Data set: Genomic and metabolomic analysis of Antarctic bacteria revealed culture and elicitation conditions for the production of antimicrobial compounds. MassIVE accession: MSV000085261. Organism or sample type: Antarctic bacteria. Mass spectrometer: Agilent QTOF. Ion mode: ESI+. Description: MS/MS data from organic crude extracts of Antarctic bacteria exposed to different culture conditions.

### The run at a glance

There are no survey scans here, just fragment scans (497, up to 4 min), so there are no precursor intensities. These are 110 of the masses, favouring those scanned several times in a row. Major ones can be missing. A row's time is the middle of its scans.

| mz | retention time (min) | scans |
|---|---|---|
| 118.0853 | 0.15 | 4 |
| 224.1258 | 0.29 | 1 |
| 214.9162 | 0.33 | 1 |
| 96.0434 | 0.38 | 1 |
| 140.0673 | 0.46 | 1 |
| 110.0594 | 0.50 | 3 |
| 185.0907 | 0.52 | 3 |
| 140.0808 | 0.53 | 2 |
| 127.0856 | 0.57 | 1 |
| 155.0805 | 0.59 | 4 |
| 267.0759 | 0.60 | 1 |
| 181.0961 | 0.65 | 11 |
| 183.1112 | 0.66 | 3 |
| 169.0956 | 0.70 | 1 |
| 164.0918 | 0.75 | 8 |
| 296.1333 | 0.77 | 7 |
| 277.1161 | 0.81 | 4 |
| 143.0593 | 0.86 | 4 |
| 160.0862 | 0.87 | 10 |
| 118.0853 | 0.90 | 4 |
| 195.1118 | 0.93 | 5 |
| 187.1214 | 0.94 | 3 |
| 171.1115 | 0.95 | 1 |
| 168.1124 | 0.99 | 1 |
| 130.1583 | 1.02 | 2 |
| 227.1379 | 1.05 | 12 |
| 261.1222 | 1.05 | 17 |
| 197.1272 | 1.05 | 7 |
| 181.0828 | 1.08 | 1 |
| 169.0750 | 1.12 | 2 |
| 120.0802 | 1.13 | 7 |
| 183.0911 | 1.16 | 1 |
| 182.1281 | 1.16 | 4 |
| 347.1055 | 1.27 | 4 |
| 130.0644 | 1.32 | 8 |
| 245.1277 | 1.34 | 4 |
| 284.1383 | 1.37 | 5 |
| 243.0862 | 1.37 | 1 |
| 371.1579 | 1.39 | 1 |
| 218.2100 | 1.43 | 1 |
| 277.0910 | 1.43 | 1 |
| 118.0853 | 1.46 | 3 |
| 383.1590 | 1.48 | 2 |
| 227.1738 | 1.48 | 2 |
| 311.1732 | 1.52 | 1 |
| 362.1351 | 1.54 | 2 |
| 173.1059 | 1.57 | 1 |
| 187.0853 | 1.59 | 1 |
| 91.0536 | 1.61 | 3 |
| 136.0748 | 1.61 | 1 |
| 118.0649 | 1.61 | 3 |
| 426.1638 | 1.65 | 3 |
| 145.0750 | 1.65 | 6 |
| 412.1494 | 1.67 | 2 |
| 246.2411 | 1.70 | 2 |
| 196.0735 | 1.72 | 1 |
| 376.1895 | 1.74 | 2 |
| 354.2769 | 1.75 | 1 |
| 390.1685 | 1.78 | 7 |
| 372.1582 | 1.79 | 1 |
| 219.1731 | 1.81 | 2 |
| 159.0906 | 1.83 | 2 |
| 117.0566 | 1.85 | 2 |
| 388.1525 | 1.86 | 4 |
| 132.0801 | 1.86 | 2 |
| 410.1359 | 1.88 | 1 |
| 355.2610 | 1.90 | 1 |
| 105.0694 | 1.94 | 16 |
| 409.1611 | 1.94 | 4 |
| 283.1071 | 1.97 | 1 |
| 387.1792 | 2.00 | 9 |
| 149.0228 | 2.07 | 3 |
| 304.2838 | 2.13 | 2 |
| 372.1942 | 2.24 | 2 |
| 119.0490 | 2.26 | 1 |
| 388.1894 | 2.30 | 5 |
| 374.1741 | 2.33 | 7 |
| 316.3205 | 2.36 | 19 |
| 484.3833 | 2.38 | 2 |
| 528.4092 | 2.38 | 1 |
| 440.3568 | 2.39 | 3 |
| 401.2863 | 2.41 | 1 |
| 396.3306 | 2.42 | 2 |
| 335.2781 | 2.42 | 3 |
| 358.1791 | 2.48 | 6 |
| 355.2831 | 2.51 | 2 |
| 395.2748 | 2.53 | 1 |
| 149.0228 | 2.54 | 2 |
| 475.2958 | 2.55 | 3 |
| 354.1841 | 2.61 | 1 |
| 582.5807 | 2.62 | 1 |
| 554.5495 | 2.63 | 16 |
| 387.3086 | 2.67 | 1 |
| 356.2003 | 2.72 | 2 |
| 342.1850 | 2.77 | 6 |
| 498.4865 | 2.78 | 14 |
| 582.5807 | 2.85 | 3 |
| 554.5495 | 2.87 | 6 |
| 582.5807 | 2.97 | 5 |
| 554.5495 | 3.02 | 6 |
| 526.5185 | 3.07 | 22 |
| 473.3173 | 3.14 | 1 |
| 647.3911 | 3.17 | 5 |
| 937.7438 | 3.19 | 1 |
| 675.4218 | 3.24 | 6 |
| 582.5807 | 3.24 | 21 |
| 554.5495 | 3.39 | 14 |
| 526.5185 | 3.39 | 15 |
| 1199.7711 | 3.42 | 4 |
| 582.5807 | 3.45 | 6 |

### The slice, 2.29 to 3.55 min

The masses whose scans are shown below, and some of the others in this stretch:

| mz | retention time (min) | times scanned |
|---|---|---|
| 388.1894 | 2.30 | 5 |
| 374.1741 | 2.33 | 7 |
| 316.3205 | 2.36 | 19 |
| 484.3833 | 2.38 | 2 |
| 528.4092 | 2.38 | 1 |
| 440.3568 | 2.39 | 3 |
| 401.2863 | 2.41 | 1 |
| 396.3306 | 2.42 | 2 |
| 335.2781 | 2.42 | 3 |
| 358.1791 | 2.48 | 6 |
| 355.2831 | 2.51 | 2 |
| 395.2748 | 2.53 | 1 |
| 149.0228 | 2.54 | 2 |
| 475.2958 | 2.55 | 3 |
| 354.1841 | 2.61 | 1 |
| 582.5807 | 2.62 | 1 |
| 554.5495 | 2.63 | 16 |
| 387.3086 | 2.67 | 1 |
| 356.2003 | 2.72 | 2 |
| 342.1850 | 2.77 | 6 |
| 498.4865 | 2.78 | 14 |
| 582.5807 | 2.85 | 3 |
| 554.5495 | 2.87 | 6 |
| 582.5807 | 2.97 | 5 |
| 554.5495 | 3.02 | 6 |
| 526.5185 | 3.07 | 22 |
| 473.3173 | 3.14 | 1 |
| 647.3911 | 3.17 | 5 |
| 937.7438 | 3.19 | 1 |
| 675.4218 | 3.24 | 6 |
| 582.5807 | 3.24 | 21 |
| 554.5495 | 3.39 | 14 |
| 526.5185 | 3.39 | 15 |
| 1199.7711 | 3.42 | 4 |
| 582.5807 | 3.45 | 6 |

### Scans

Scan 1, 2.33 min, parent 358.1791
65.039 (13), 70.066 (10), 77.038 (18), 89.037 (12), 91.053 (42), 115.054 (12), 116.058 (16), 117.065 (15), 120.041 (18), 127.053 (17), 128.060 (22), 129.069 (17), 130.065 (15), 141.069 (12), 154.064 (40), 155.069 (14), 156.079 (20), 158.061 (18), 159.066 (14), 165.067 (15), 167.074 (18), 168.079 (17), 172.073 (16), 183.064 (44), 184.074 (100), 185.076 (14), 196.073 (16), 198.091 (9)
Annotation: Low-mass fragments fit 117.065 C4H9N2O2+, 115.054 C9H7+, 70.066 C4H8N+, 65.039 C5H5+.

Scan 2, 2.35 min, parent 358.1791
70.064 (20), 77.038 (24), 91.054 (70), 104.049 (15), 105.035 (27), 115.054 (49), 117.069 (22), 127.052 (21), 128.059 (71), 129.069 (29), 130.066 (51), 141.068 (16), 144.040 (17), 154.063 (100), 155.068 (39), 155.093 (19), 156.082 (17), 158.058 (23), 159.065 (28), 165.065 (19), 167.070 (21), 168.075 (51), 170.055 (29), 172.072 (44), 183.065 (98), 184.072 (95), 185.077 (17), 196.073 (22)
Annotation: Low-mass fragments fit 115.054 C9H7+, 104.049 C7H6N+, 70.064 C4H8N+.

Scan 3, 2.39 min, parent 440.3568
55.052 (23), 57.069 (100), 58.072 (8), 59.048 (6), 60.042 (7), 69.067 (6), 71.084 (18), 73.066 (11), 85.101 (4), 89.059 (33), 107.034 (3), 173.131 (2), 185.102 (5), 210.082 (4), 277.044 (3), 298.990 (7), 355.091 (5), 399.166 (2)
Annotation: C22H50NO7+; most likely C22H46O7 as [M+NH4]+. No structure assigned. Confidence 0.82.
Peak formulas, by exact mass: 89.059 C4H9O2+; 73.066 C4H9O+; 71.084 C5H11+; 59.048 C3H7O+; 57.069 C4H9+; 55.052 C4H7+
Structure candidates for C22H46O7 [M+NH4]+, most likely first: CCCCCCCCCCOCCOCCOCCOCCOCCOCCO: 0.50; not listed: 0.50

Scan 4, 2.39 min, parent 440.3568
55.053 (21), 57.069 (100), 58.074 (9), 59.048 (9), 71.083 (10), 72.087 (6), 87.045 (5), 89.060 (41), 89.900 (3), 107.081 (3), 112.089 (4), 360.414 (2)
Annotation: C22H50NO7+; most likely C22H46O7 as [M+NH4]+. No structure assigned. Confidence 0.83. Likely class: Organooxygen compounds.
Peak formulas, by exact mass: 89.060 C4H9O2+; 87.045 C4H7O2+; 59.048 C3H7O+; 57.069 C4H9+; 55.053 C4H7+
Structure candidates for C22H46O7 [M+NH4]+, most likely first: CCCCCCCCCCOCCOCCOCCOCCOCCOCCO: 0.50; not listed: 0.50

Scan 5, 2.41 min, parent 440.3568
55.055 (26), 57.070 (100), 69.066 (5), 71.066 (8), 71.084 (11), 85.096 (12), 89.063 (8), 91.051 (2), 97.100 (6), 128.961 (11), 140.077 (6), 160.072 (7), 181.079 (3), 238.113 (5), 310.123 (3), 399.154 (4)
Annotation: C22H50NO7+; most likely C22H46O7 as [M+NH4]+. No structure assigned. This scan alone may not settle the call. Confidence 0.90.
Peak formulas, by exact mass: 97.100 C7H13+; 71.084 C5H11+; 57.070 C4H9+; 55.055 C4H7+
Structure candidates for C22H46O7 [M+NH4]+, most likely first: CCCCCCCCCCOCCOCCOCCOCCOCCOCCO: 0.47; CC(C)CCCCCCCOCCOCCOCCOCCOCCOCCO: 0.04; not listed: 0.49

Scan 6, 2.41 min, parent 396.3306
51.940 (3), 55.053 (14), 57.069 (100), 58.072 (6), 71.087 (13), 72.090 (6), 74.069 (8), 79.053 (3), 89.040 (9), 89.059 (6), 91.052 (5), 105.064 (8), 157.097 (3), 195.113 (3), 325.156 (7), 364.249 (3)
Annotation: C20H46NO6+; most likely C20H42O6 as [M+NH4]+. No structure assigned. This scan alone may not settle the call. Confidence 0.71.
Peak formulas, by exact mass: 89.059 C4H9O2+; 57.069 C4H9+; 55.053 C4H7+
Structure candidates for C20H42O6 [M+NH4]+, most likely first: 2-[2-[2-[2-(2-decoxyethoxy)ethoxy]ethoxy]ethoxy]ethanol, CCCCCCCCCCOCCOCCOCCOCCOCCO: 0.27; 2-[2-[12-[2-(2-hydroxyethoxy)ethoxy]dodecoxy]ethoxy]ethanol, OCCOCCOCCCCCCCCCCCCOCCOCCO: 0.06; not listed: 0.67

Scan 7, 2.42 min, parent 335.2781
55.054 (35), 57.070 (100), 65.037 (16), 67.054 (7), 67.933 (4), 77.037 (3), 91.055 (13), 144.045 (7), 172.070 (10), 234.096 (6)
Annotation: C18H39O5+; most likely C18H38O5 as [M+H]+. No structure assigned. This scan alone may not settle the call. Confidence 0.92.
Peak formulas, by exact mass: 91.055 C7H7+; 67.054 C5H7+; 65.037 C5H5+; 57.070 C4H9+; 55.054 C4H7+
Structure candidates for C18H38O5 [M+H]+, most likely first: 2-[2-[2-(2-decoxyethoxy)ethoxy]ethoxy]ethanol, CCCCCCCCCCOCCOCCOCCOCCO: 0.42; 2-[2-[2-[2-(3-methylnonoxy)ethoxy]ethoxy]ethoxy]ethanol, CCCCCCC(C)CCOCCOCCOCCOCCO: 0.05; not listed: 0.53

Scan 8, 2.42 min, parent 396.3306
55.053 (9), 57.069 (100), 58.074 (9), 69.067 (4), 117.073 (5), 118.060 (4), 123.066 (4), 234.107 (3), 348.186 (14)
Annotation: C20H46NO6+; most likely C20H42O6 as [M+NH4]+. No structure assigned. This scan alone may not settle the call. Confidence 0.71.
Peak formulas, by exact mass: 57.069 C4H9+; 55.053 C4H7+
Structure candidates for C20H42O6 [M+NH4]+, most likely first: 2-[2-[2-[2-(2-decoxyethoxy)ethoxy]ethoxy]ethoxy]ethanol, CCCCCCCCCCOCCOCCOCCOCCOCCO: 0.27; 2-[2-[12-[2-(2-hydroxyethoxy)ethoxy]dodecoxy]ethoxy]ethanol, OCCOCCOCCCCCCCCCCCCOCCOCCO: 0.06; not listed: 0.67

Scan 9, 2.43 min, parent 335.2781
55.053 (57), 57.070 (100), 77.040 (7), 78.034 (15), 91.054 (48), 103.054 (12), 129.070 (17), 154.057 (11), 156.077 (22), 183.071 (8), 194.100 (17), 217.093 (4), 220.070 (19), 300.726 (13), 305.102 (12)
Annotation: C18H39O5+; most likely C18H38O5 as [M+H]+. No structure assigned. This scan alone may not settle the call. Confidence 0.92.
Peak formulas, by exact mass: 103.054 C8H7+; 91.054 C7H7+; 77.040 C6H5+; 57.070 C4H9+; 55.053 C4H7+
Structure candidates for C18H38O5 [M+H]+, most likely first: 2-[2-[2-(2-decoxyethoxy)ethoxy]ethoxy]ethanol, CCCCCCCCCCOCCOCCOCCOCCO: 0.42; 2-[2-[2-[2-(3-methylnonoxy)ethoxy]ethoxy]ethoxy]ethanol, CCCCCCC(C)CCOCCOCCOCCOCCO: 0.05; not listed: 0.53

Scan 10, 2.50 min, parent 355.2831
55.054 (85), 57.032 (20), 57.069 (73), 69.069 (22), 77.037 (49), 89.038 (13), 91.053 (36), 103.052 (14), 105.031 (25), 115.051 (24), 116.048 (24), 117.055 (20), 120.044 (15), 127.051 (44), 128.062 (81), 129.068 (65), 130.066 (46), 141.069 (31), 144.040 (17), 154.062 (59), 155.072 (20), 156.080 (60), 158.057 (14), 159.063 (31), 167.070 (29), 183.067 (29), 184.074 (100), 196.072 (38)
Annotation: Low-mass fragments fit 69.069 C5H9+, 57.069 C4H9+, 57.032 C3H5O+, 55.054 C4H7+.

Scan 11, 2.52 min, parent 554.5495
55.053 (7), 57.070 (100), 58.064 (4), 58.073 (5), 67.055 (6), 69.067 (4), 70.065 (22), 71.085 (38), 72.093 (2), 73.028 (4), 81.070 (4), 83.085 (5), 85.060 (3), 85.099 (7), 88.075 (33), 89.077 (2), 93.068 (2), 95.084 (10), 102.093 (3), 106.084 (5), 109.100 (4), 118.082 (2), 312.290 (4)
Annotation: Best ion formula, uncertain: C35H72NO3+. Confidence 0.88.
Peak formulas, by exact mass: 95.084 C7H11+; 83.085 C6H11+; 81.070 C6H9+; 73.028 C3H5O2+; 71.085 C5H11+; 67.055 C5H7+; 57.070 C4H9+; 55.053 C4H7+

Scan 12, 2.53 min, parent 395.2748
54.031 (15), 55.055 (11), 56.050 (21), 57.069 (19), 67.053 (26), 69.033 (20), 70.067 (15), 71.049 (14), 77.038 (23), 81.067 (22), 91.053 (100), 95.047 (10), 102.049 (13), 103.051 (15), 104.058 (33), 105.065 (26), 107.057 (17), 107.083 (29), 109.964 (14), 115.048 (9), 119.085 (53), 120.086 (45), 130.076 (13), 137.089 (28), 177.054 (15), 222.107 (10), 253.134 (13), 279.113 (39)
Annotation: Best ion formula, uncertain: C23H39O5+. This scan alone may not settle the call. Some main peaks are unassigned, so the spectrum may be mixed.

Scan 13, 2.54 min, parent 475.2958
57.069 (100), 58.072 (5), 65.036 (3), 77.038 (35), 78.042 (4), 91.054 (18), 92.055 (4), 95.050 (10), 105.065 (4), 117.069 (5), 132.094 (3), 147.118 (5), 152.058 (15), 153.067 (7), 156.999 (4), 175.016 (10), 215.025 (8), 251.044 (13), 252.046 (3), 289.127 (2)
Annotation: Best ion formula, uncertain: C28H44O4P+. Confidence 0.51.
Peak formulas, by exact mass: 251.044 C12H12O4P+; 153.067 C5H14O3P+; 147.118 C11H15+; 117.069 C9H9+; 95.050 C6H7O+; 91.054 C7H7+; 77.038 C6H5+; 57.069 C4H9+

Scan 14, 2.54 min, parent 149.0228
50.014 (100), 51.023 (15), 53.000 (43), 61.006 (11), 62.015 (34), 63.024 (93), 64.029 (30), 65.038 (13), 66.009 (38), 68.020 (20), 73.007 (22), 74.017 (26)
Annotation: Ion formula C8H5O3+; adduct and structure open. Confidence 1.00.
Peak formulas, by exact mass: 65.038 C5H5+; 63.024 C5H3+; 51.023 C4H3+

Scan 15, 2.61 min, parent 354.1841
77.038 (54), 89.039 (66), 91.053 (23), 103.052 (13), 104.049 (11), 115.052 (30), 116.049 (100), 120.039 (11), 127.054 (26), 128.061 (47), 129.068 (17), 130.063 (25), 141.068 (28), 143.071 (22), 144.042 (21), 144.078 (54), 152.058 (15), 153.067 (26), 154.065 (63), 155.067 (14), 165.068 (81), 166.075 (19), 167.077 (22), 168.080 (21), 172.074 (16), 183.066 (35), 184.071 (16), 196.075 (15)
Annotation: Formula candidates: C17H28N3O3S+, score 0.10. Low-mass fragments fit 116.049 C8H6N+.

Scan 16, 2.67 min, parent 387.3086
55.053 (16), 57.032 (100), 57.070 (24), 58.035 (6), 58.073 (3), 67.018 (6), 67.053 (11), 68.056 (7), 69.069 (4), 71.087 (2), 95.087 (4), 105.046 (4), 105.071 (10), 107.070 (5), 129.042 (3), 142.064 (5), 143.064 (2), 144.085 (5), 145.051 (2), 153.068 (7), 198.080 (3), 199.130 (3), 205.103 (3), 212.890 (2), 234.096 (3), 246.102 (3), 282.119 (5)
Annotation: C22H43O5+; most likely C22H42O5 as [M+H]+. No structure assigned. Confidence 0.88.
Peak formulas, by exact mass: 107.070 C4H11O3+; 105.071 C8H9+; 67.053 C5H7+; 67.018 C4H3O+; 57.070 C4H9+; 57.032 C3H5O+; 55.053 C4H7+

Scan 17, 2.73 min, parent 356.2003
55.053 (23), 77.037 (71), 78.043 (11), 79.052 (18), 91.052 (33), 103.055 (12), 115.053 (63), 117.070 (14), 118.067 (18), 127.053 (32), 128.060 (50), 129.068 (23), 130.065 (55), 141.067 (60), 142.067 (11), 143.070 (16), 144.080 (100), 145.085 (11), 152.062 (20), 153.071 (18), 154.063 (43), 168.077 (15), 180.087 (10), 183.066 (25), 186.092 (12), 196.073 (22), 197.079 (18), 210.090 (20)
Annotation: Low-mass fragments fit 103.055 C8H7+, 55.053 C4H7+.

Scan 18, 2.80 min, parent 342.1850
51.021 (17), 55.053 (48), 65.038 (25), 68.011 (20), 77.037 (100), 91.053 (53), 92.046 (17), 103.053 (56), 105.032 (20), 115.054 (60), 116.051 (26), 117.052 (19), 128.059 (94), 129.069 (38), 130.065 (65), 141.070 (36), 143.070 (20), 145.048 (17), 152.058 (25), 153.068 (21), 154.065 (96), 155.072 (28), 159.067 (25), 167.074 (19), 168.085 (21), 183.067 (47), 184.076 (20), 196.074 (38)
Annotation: Low-mass fragments fit 141.070 C11H9+, 130.065 C9H8N+, 55.053 C4H7+.

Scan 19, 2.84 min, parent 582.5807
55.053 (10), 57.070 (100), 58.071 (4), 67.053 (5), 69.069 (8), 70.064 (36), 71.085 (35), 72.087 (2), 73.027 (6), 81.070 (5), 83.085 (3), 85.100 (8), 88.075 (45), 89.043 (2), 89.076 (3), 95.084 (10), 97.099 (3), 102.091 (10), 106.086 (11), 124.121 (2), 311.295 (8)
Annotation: Formula candidates: C37H76NO3+, score 0.76. The first would be C37H75NO3 as [M+H]+. Under C37H76NO3+: assigned product ions: 311.295 C20H39O2+, 106.086 C4H12NO2+, 102.091 C5H12NO+, 95.084 C7H11+, 88.075 C4H10NO+, 85.100 C6H13+, 81.070 C6H9+, 73.027 C3H5O2+, 71.085 C5H11+, 70.064 C4H8N+, 69.069 C5H9+, 67.053 C5H7+, 57.070 C4H9+, 55.053 C4H7+.

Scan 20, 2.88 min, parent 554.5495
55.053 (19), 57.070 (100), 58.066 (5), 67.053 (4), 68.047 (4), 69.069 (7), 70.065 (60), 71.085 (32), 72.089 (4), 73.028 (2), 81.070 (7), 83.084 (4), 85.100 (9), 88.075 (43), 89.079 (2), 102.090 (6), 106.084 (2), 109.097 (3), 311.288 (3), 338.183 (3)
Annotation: Best ion formula, uncertain: C35H72NO3+. Confidence 0.88.
Peak formulas, by exact mass: 85.100 C6H13+; 81.070 C6H9+; 71.085 C5H11+; 69.069 C5H9+; 67.053 C5H7+; 57.070 C4H9+; 55.053 C4H7+

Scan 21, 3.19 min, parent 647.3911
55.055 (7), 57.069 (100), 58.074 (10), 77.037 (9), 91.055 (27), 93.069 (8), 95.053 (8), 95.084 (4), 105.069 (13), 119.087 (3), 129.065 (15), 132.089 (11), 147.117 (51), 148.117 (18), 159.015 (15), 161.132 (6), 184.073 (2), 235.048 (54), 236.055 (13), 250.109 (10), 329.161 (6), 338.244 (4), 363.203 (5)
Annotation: Low-mass fragments fit 147.117 C11H15+, 91.055 C7H7+, 57.069 C4H9+, 55.055 C4H7+.

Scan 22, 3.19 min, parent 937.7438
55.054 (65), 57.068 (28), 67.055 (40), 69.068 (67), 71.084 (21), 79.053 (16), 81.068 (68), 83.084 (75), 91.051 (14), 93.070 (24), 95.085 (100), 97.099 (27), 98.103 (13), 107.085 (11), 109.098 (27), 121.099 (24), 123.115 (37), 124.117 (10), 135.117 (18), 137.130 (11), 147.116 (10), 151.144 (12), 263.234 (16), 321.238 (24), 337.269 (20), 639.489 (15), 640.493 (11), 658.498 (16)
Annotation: Best ion formula, uncertain: C57H102NaO8+. Confidence 0.59.
Peak formulas, by exact mass: 639.489 C39H68NaO5+; 321.238 C18H34NaO3+; 147.116 C11H15+; 135.117 C10H15+; 107.085 C8H11+; 97.099 C7H13+; 95.085 C7H11+; 93.070 C7H9+; 83.084 C6H11+; 71.084 C5H11+; 69.068 C5H9+; 67.055 C5H7+; 57.068 C4H9+; 55.054 C4H7+

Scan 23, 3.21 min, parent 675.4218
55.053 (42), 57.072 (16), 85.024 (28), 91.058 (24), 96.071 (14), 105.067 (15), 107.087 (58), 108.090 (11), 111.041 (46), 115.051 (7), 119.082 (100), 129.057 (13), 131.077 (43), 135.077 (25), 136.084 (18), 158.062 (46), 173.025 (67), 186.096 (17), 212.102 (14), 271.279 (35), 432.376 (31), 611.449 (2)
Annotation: Low-mass fragments fit 107.087 C8H11+, 55.053 C4H7+.

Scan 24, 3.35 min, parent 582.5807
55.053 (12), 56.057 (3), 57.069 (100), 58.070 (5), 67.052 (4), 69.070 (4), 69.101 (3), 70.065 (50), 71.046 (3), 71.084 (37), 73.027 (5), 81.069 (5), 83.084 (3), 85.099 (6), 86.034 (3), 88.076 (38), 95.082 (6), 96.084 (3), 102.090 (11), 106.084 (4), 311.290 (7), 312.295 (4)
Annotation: Formula candidates: C37H76NO3+, score 0.81. The first would be C37H75NO3 as [M+H]+. Under C37H76NO3+: assigned ions: 311.290 C20H39O2+, 106.084 C4H12NO2+, 102.090 C5H12NO+, 88.076 C4H10NO+, 81.069 C6H9+, 73.027 C3H5O2+, 71.084 C5H11+, 70.065 C4H8N+, 57.069 C4H9+, 55.053 C4H7+.

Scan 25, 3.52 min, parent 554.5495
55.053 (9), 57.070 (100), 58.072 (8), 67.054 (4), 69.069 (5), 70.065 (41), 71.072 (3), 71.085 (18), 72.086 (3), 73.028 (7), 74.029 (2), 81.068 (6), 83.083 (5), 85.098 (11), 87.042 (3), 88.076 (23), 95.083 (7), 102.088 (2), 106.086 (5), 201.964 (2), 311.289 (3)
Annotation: Best ion formula, uncertain: C35H72NO3+. Confidence 0.88.
Peak formulas, by exact mass: 81.068 C6H9+; 73.028 C3H5O2+; 71.085 C5H11+; 69.069 C5H9+; 57.070 C4H9+; 55.053 C4H7+

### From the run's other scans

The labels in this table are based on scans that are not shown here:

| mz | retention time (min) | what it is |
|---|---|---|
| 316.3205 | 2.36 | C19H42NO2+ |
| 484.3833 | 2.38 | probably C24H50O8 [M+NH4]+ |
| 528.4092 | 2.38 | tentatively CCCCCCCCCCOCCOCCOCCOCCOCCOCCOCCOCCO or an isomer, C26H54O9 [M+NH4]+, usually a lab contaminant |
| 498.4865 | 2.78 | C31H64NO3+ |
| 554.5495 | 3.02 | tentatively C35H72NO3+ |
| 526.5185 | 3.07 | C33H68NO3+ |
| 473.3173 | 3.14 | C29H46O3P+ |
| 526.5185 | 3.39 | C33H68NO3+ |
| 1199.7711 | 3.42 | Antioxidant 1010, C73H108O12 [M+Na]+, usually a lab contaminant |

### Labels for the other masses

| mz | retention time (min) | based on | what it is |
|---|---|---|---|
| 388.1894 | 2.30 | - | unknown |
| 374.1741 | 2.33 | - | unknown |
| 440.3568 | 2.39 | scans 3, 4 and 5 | probably C22H46O7 [M+NH4]+ |
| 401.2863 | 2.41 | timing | probably [M+Na]+ of the molecule that gives 396.3306 (C20H42O6) |
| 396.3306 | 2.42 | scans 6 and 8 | probably C20H42O6 [M+NH4]+ |
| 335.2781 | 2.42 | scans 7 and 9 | probably C18H38O5 [M+H]+ |
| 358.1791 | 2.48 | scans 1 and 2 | unknown |
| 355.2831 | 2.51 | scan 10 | unknown |
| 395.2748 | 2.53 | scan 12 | tentatively C23H39O5+ (the spectrum may be mixed) |
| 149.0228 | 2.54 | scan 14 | C8H5O3+ |
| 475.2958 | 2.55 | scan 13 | tentatively C28H44O4P+ |
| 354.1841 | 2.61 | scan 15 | unknown |
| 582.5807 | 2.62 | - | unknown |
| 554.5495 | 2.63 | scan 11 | tentatively C35H72NO3+ |
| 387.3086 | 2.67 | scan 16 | probably C22H42O5 [M+H]+ |
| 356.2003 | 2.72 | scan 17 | unknown |
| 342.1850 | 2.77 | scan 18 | unknown |
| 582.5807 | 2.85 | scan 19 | unknown |
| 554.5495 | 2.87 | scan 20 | tentatively C35H72NO3+ |
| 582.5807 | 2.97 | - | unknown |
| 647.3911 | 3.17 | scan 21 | unknown |
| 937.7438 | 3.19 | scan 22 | tentatively C57H102NaO8+ |
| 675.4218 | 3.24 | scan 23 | unknown |
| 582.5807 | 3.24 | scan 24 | unknown |
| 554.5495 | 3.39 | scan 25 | tentatively C35H72NO3+ |
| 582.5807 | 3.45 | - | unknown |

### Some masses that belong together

- At 2.42 min, 2 masses probably come from one molecule, C20H42O6: 396.3306 [M+NH4]+ and 401.2863 [M+Na]+.